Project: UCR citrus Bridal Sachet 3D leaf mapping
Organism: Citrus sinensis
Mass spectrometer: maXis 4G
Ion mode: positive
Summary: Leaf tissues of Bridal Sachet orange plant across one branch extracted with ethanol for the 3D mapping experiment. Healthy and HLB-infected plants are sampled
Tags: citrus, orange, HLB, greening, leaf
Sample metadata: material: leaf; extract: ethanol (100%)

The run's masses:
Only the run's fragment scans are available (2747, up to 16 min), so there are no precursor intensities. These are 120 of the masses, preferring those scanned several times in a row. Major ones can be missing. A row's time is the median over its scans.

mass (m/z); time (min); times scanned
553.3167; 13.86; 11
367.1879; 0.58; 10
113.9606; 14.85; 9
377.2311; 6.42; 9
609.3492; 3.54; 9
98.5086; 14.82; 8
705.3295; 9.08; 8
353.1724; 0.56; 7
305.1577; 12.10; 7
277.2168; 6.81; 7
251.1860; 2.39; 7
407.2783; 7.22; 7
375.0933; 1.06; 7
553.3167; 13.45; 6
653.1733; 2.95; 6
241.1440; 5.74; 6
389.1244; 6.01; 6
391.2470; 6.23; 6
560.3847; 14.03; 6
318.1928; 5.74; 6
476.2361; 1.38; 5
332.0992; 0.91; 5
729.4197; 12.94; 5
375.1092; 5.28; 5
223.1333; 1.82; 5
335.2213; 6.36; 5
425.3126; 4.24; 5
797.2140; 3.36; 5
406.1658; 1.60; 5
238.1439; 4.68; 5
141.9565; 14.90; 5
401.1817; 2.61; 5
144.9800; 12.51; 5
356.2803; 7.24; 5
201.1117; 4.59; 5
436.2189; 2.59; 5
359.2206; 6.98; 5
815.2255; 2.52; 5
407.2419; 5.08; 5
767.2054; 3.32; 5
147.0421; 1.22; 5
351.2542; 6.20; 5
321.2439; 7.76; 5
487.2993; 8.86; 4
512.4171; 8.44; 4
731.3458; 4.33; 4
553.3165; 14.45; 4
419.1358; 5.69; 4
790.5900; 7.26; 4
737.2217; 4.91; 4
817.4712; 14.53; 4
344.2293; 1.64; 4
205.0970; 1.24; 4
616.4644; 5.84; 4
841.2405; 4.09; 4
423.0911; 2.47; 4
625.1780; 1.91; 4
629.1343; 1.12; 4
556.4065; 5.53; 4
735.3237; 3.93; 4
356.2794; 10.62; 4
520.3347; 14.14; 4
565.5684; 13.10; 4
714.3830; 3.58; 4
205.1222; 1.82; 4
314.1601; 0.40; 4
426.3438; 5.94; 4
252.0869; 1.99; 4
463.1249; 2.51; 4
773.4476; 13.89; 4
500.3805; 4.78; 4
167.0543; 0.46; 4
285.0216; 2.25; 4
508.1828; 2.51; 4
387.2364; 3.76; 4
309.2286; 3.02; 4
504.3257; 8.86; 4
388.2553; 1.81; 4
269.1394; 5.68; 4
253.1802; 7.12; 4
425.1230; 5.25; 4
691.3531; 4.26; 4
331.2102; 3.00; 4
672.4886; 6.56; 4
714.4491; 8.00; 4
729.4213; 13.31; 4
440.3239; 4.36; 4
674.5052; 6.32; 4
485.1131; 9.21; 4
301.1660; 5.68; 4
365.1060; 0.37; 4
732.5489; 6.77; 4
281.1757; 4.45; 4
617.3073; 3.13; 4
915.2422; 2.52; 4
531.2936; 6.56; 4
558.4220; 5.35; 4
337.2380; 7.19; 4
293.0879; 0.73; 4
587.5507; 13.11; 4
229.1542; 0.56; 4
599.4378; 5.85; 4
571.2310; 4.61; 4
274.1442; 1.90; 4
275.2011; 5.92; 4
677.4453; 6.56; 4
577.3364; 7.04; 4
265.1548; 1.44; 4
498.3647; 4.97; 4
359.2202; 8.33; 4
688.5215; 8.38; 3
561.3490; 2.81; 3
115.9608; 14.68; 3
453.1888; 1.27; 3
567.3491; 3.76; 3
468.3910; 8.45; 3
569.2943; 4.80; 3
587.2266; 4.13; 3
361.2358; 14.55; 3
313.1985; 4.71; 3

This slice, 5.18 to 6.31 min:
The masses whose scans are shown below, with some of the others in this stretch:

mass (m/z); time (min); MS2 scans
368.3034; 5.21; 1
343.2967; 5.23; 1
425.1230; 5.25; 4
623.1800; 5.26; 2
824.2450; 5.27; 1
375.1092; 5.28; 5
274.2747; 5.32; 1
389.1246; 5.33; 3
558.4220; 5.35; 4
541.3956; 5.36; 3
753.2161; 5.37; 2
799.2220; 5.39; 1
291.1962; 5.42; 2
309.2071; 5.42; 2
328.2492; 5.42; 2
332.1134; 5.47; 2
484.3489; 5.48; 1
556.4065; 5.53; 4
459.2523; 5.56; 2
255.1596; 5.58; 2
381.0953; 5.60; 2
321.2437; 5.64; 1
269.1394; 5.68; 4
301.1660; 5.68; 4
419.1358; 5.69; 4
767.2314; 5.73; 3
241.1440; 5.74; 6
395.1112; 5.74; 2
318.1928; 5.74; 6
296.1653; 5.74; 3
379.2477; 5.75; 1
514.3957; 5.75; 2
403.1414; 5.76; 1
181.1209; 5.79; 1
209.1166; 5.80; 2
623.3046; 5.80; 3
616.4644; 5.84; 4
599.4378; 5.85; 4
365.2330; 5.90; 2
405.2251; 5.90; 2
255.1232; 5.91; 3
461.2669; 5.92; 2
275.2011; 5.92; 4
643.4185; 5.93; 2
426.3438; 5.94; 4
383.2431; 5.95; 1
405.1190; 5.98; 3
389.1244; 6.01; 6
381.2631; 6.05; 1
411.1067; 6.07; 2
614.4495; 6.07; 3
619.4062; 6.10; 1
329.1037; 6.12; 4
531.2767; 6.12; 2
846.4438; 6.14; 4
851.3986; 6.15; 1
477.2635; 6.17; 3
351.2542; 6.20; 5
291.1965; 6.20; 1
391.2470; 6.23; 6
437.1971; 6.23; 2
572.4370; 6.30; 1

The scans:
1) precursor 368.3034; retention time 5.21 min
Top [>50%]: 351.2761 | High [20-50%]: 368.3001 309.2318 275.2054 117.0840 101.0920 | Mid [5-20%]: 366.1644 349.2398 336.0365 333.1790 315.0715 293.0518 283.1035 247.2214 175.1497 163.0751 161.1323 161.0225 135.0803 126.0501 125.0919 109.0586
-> Neutral losses: NH3 to 351.2761. Low-mass fragments fit 161.1323 C12H17+.

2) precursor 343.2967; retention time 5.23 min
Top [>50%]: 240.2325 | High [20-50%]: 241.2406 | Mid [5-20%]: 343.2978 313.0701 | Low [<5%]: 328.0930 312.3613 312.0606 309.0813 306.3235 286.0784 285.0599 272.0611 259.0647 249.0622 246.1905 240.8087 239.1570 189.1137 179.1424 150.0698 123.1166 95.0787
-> Composition C19H39N2O3+; not identified further. Class: Carboxylic acids and derivatives.

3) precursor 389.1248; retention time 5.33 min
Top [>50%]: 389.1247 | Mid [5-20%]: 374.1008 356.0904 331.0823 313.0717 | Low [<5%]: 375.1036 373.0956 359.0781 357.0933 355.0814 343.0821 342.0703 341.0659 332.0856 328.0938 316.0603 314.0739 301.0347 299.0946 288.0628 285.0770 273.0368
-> Artemetin, COc1ccc(-c2oc3cc(OC)c(OC)c(O)c3c(=O)c2OC)cc1OC or a close isomer (C20H20O8, [M+H]+). Class: Flavonoids.
Structure candidates for C20H20O8 [M+H]+, most likely first:
- Artemetin, COc1ccc(-c2oc3cc(OC)c(OC)c(O)c3c(=O)c2OC)cc1OC, p=22%
- not listed, p=78%

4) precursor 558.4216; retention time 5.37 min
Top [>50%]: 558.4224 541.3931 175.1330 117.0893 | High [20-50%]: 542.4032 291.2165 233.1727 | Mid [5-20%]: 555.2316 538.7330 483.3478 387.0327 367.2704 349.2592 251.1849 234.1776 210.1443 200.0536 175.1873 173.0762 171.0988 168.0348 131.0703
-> Composition C27H60NO10+; not identified further. This ion alone may not settle the call.

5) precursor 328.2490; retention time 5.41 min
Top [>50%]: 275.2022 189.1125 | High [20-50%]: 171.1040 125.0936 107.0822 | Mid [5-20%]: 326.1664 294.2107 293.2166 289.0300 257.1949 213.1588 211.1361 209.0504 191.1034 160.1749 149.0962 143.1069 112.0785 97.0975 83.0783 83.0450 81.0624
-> Tentative composition C18H34NO4+.

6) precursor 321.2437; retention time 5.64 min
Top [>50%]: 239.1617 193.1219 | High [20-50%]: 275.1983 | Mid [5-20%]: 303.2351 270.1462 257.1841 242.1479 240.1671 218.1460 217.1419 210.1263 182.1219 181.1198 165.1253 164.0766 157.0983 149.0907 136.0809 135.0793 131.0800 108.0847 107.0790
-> Likely formula C20H32O3 ([M+H]+, ion C20H33O3+).

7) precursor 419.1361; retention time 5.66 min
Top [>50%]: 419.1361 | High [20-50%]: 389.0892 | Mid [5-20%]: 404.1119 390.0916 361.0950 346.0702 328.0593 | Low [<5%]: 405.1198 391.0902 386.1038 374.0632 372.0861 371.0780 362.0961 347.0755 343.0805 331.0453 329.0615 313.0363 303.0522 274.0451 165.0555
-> Neutral formula C21H22O9 ([M+H]+); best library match 5-Hydroxy-3,6,7,8,3',4'-hexamethoxyflavone, SMILES c1(OC)c(-c2ccc(OC)c(OC)c2)oc2c(OC)c(OC)c(OC)c(O)c2c1=O.

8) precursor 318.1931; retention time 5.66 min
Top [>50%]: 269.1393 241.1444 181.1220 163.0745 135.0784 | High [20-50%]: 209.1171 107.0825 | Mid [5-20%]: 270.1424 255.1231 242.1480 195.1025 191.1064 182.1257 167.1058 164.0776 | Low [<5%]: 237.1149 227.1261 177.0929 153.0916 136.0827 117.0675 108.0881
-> Likely formula C15H24O6 ([M+NH4]+, ion C15H28NO6+).

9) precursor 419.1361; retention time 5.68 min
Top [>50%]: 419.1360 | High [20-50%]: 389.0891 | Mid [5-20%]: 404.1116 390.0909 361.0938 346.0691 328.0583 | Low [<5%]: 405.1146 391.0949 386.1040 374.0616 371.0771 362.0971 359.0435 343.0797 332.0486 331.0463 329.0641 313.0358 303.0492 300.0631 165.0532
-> Level 2: 5-Hydroxy-3,6,7,8,3',4'-hexamethoxyflavone | C21H22O9 | [M+H]+ | COc1ccc(-c2oc3c(OC)c(OC)c(OC)c(O)c3c(=O)c2OC)cc1OC. (Phenylpropanoids and polyketides > Flavonoids)

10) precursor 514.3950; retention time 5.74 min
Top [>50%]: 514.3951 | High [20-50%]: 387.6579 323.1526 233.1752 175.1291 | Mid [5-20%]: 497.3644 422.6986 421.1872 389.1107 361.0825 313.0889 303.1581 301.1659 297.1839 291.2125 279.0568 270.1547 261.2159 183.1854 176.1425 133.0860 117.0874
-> Neutral losses: NH3 to 497.3644. Low-mass fragments fit 133.0860 C6H13O3+. Commonly read as 133.0860 (polyethylene glycol unit), though other structures fit.

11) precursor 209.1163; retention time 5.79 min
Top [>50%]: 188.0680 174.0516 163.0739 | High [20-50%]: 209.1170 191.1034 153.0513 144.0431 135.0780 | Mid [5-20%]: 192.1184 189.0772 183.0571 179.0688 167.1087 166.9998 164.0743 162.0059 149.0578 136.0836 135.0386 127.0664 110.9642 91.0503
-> Neutral losses: C2H6O to 163.0739. Tentative composition C12H17O3+. The call may need more than this one scan. Some main peaks are unassigned, so the spectrum may be mixed.

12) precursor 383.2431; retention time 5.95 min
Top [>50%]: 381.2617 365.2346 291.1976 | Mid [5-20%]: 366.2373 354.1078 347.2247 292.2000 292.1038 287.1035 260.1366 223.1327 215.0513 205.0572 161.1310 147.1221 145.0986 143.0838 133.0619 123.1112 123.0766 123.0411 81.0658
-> Tentative composition C21H35O6+. This ion alone may not settle the call.

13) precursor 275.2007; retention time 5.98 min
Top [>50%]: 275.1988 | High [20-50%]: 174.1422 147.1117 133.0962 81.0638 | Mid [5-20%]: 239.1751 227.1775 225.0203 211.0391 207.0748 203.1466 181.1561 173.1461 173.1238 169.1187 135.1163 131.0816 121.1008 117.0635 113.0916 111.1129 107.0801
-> Composition C18H27O2+; not identified further. This scan alone may not settle the call. Some main peaks are unassigned, so the spectrum may be mixed.

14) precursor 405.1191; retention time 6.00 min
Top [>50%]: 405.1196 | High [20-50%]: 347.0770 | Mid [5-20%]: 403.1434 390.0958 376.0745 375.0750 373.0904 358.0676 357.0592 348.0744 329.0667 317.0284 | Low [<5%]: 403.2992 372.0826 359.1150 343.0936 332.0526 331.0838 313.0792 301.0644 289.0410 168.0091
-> Neutral losses: CH4O to 373.0904. Likely formula C20H20O9 ([M+H]+, ion C20H21O9+).

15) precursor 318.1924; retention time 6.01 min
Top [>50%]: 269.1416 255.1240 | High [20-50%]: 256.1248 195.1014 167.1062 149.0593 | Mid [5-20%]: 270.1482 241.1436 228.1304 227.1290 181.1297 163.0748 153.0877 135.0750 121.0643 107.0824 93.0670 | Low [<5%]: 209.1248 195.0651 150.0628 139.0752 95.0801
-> Neutral losses: C3H9NO2 to 227.1290. Composition C15H28NO6+; not identified further. This scan alone may not settle the call.

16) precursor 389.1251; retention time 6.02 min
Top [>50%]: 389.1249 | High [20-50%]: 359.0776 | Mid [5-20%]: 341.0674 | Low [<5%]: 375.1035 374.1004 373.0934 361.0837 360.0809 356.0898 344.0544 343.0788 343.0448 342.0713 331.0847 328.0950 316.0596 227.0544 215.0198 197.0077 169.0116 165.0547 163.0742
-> Composition C20H21O8+; not identified further. This scan alone may not settle the call.

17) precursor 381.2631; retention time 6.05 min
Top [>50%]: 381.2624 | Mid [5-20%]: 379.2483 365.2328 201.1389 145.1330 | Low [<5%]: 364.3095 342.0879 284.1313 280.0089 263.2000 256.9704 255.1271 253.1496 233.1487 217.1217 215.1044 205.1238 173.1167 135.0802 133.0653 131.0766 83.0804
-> Formula candidates: C22H37O5+, score 0.10.

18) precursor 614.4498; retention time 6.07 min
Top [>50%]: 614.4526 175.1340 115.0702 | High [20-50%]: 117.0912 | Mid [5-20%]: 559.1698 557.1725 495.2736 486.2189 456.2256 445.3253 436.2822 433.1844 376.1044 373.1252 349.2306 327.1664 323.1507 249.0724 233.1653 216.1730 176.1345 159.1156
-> Low-mass fragments fit 159.1156 C12H15+, 117.0912 C6H13O2+.

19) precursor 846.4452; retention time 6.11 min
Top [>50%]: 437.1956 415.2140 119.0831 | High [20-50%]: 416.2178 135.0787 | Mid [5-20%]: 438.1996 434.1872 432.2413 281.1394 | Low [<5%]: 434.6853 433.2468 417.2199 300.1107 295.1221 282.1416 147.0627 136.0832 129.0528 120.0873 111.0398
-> Tentative composition C48H64NO12+. This ion alone may not settle the call.

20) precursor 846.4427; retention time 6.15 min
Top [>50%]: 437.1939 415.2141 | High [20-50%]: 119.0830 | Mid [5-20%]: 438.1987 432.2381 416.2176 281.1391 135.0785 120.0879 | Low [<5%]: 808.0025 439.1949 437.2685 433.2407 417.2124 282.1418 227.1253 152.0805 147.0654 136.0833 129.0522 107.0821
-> Tentative composition C48H64NO12+. This ion alone may not settle the call.

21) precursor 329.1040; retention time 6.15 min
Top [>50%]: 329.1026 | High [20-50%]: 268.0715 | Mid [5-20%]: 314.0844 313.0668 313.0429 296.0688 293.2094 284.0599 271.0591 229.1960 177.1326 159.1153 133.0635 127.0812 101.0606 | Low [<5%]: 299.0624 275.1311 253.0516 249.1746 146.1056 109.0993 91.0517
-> Likely formula C18H16O6 ([M+H]+, ion C18H17O6+).

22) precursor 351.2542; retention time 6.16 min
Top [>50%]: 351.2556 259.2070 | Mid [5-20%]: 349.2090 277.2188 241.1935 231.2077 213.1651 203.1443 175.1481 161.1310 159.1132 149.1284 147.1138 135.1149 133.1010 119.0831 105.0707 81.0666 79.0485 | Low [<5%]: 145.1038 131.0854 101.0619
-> Low-mass fragments fit 133.1010 C10H13+, 131.0854 C10H11+.

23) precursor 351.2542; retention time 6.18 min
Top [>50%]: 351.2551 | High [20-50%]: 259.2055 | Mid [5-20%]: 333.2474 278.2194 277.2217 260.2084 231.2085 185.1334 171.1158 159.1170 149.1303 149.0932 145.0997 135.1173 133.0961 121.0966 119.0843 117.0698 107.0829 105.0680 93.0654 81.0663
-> Low-mass fragments fit 159.1170 C12H15+, 135.1173 C10H15+, 133.0961 C5H13N2O2+, 121.0966 C4H13N2O2+, 117.0698 C9H9+.

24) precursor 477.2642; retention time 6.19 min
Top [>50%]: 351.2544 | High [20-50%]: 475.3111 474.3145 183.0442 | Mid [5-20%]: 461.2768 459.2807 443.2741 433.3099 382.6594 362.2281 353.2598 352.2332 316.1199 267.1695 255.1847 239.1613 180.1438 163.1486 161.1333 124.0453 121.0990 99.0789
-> Neutral losses: H2S to 443.2741. Low-mass fragments fit 163.1486 C12H19+.

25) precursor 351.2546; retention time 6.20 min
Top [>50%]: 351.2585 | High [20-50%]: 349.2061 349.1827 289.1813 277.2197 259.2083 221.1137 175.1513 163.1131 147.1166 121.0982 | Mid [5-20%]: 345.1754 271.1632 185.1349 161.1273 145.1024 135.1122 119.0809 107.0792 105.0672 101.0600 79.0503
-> Low-mass fragments fit 147.1166 C11H15+, 119.0809 C4H11N2O2+, 101.0600 C5H9O2+.

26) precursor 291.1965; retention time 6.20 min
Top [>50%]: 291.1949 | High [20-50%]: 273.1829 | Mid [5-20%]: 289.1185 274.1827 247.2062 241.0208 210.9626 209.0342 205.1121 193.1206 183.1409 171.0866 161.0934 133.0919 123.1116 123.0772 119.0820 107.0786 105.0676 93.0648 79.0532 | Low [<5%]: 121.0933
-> Neutral losses: CO2 to 247.2062. Likely formula C18H26O3 ([M+H]+, ion C18H27O3+).

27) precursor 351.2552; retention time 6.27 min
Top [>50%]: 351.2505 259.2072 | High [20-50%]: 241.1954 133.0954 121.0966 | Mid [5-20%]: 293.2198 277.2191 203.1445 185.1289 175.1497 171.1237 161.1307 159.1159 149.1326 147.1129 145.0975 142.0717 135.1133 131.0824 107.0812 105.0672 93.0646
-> Tentative composition C21H35O4+.

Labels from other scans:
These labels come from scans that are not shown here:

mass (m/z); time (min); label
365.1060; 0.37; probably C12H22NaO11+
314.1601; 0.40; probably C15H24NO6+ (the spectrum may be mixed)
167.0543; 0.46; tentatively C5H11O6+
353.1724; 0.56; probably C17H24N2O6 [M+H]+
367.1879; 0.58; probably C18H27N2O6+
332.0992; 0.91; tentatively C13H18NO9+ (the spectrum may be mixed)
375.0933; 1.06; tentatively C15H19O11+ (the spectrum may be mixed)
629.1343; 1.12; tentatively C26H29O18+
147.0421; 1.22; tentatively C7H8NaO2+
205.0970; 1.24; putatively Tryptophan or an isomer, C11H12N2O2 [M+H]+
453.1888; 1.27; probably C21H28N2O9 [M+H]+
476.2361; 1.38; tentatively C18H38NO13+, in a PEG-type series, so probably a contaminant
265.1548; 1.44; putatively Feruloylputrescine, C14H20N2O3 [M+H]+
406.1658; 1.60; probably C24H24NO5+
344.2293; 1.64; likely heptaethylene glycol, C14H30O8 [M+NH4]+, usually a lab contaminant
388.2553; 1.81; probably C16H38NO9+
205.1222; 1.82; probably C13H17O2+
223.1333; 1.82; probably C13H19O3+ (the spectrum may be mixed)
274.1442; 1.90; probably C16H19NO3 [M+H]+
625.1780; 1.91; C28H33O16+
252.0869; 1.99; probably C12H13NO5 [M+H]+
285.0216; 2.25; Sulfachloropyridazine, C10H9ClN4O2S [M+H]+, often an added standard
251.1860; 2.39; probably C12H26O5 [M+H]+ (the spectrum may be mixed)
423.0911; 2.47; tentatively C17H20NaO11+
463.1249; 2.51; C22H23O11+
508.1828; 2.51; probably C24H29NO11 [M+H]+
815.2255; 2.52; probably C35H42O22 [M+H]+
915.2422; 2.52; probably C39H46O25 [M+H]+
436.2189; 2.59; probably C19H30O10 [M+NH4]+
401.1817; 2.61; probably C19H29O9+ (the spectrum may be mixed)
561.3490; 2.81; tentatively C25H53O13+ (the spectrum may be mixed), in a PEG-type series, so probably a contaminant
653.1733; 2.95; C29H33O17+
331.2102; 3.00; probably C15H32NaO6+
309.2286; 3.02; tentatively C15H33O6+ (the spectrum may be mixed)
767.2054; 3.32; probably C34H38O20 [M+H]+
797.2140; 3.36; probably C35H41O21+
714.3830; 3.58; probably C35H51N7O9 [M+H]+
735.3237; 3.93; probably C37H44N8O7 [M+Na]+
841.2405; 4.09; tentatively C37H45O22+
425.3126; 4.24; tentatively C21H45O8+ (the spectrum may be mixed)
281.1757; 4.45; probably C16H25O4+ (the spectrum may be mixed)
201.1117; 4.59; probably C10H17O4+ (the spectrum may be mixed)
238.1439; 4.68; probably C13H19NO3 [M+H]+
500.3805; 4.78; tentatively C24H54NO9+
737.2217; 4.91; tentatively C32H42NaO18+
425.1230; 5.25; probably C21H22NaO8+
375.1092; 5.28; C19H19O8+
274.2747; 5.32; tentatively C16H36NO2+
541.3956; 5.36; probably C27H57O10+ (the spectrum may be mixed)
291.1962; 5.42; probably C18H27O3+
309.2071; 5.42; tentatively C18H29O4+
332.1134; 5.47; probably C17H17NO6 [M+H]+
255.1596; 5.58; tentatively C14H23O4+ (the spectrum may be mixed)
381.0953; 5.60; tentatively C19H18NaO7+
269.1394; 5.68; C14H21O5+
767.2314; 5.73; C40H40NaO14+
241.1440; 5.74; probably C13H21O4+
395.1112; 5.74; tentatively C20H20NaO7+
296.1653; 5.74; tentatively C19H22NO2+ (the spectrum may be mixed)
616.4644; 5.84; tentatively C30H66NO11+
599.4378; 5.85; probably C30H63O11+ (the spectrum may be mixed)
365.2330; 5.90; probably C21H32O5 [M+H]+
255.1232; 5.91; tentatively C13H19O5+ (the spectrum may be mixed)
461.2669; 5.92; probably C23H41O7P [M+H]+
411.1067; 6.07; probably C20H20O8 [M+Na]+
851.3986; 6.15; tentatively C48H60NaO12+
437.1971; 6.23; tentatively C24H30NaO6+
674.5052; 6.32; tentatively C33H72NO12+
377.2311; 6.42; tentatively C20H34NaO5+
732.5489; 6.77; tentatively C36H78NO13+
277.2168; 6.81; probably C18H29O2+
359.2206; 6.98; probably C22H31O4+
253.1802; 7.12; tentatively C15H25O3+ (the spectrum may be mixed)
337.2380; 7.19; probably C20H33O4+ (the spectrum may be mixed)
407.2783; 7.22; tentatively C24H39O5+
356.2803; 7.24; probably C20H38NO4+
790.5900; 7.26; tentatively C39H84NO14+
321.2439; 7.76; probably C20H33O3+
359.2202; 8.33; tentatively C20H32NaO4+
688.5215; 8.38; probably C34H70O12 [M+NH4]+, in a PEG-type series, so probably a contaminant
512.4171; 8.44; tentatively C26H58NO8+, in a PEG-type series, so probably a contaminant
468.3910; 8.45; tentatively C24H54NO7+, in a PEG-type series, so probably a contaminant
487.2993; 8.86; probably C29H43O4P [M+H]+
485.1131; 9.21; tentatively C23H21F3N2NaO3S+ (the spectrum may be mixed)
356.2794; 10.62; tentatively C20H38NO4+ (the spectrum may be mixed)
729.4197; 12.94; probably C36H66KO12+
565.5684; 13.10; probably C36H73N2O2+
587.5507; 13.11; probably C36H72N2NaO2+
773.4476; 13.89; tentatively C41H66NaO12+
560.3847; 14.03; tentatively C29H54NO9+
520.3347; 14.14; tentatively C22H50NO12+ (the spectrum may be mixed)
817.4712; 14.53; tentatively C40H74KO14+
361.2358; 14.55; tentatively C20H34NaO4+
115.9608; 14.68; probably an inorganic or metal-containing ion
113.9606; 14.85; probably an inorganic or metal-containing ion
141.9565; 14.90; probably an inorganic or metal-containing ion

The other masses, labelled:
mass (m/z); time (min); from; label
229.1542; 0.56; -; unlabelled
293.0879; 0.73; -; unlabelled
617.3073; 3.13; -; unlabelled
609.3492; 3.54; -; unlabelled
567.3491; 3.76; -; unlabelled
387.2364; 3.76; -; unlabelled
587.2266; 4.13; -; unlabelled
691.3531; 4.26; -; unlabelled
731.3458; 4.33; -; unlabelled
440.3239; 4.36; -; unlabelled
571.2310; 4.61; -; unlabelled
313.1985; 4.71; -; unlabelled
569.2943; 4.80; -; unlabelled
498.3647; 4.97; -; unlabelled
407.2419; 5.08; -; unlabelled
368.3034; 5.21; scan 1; unlabelled
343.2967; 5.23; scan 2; C19H39N2O3+
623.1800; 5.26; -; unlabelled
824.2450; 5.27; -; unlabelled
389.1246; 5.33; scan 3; Artemetin or an isomer, C20H20O8 [M+H]+
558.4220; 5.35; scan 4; probably C27H60NO10+
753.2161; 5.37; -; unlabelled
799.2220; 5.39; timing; probably [2M+Na]+ of the molecule that gives 389.1246 (Artemetin or an isomer)
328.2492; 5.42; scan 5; tentatively C18H34NO4+
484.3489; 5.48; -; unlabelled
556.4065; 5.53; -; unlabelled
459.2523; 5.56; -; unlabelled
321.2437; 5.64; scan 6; probably C20H32O3 [M+H]+
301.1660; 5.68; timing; probably [M+H]+ of the molecule that gives 318.1928 (C15H24O6)
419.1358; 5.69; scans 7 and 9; putatively 5-Hydroxy-3,6,7,8,3',4'-hexamethoxyflavone, C21H22O9 [M+H]+
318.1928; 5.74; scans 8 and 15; probably C15H24O6 [M+NH4]+
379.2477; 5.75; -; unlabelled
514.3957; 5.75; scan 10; unlabelled
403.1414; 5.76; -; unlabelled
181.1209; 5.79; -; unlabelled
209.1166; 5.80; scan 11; tentatively C12H17O3+ (the spectrum may be mixed)
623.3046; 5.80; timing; probably [2M+Na]+ of the molecule that gives 318.1928 (C15H24O6)
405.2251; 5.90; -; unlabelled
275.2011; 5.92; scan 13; probably C18H27O2+ (the spectrum may be mixed)
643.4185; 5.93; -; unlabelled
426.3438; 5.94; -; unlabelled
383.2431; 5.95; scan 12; tentatively C21H35O6+
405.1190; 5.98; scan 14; probably C20H20O9 [M+H]+
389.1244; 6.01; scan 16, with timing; probably [M+H]+ of the molecule that gives 411.1067 (C20H20O8)
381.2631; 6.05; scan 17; unlabelled
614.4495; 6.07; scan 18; unlabelled
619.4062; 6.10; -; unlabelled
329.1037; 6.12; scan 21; probably C18H16O6 [M+H]+
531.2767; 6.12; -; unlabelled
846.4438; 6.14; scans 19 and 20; tentatively C48H64NO12+
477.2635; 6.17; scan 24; unlabelled
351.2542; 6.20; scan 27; tentatively C21H35O4+
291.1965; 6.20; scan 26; probably C18H26O3 [M+H]+
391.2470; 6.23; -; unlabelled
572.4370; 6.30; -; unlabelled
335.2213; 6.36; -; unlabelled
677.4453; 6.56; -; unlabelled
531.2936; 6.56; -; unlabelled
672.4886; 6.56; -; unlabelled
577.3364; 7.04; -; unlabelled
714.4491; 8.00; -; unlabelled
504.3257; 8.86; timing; probably [M+NH4]+ of the molecule that gives 487.2993 (C29H43O4P)
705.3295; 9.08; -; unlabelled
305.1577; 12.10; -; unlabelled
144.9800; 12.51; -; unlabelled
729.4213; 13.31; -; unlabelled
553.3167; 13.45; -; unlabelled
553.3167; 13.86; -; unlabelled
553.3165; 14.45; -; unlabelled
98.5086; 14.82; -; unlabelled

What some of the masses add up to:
- At 5.33 min, 2 masses probably come from one molecule, Artemetin or an isomer (C20H20O8): 389.1246 [M+H]+ and 799.2220 [2M+Na]+.
- At 5.74 min, 3 masses probably come from one molecule, C15H24O6: 318.1928 [M+NH4]+, 301.1660 [M+H]+ and 623.3046 [2M+Na]+.
- At 6.07 min, 2 masses probably come from one molecule, C20H20O8: 411.1067 [M+Na]+ and 389.1244 [M+H]+.
- At 8.86 min, 2 masses probably come from one molecule, C29H43O4P: 487.2993 [M+H]+ and 504.3257 [M+NH4]+.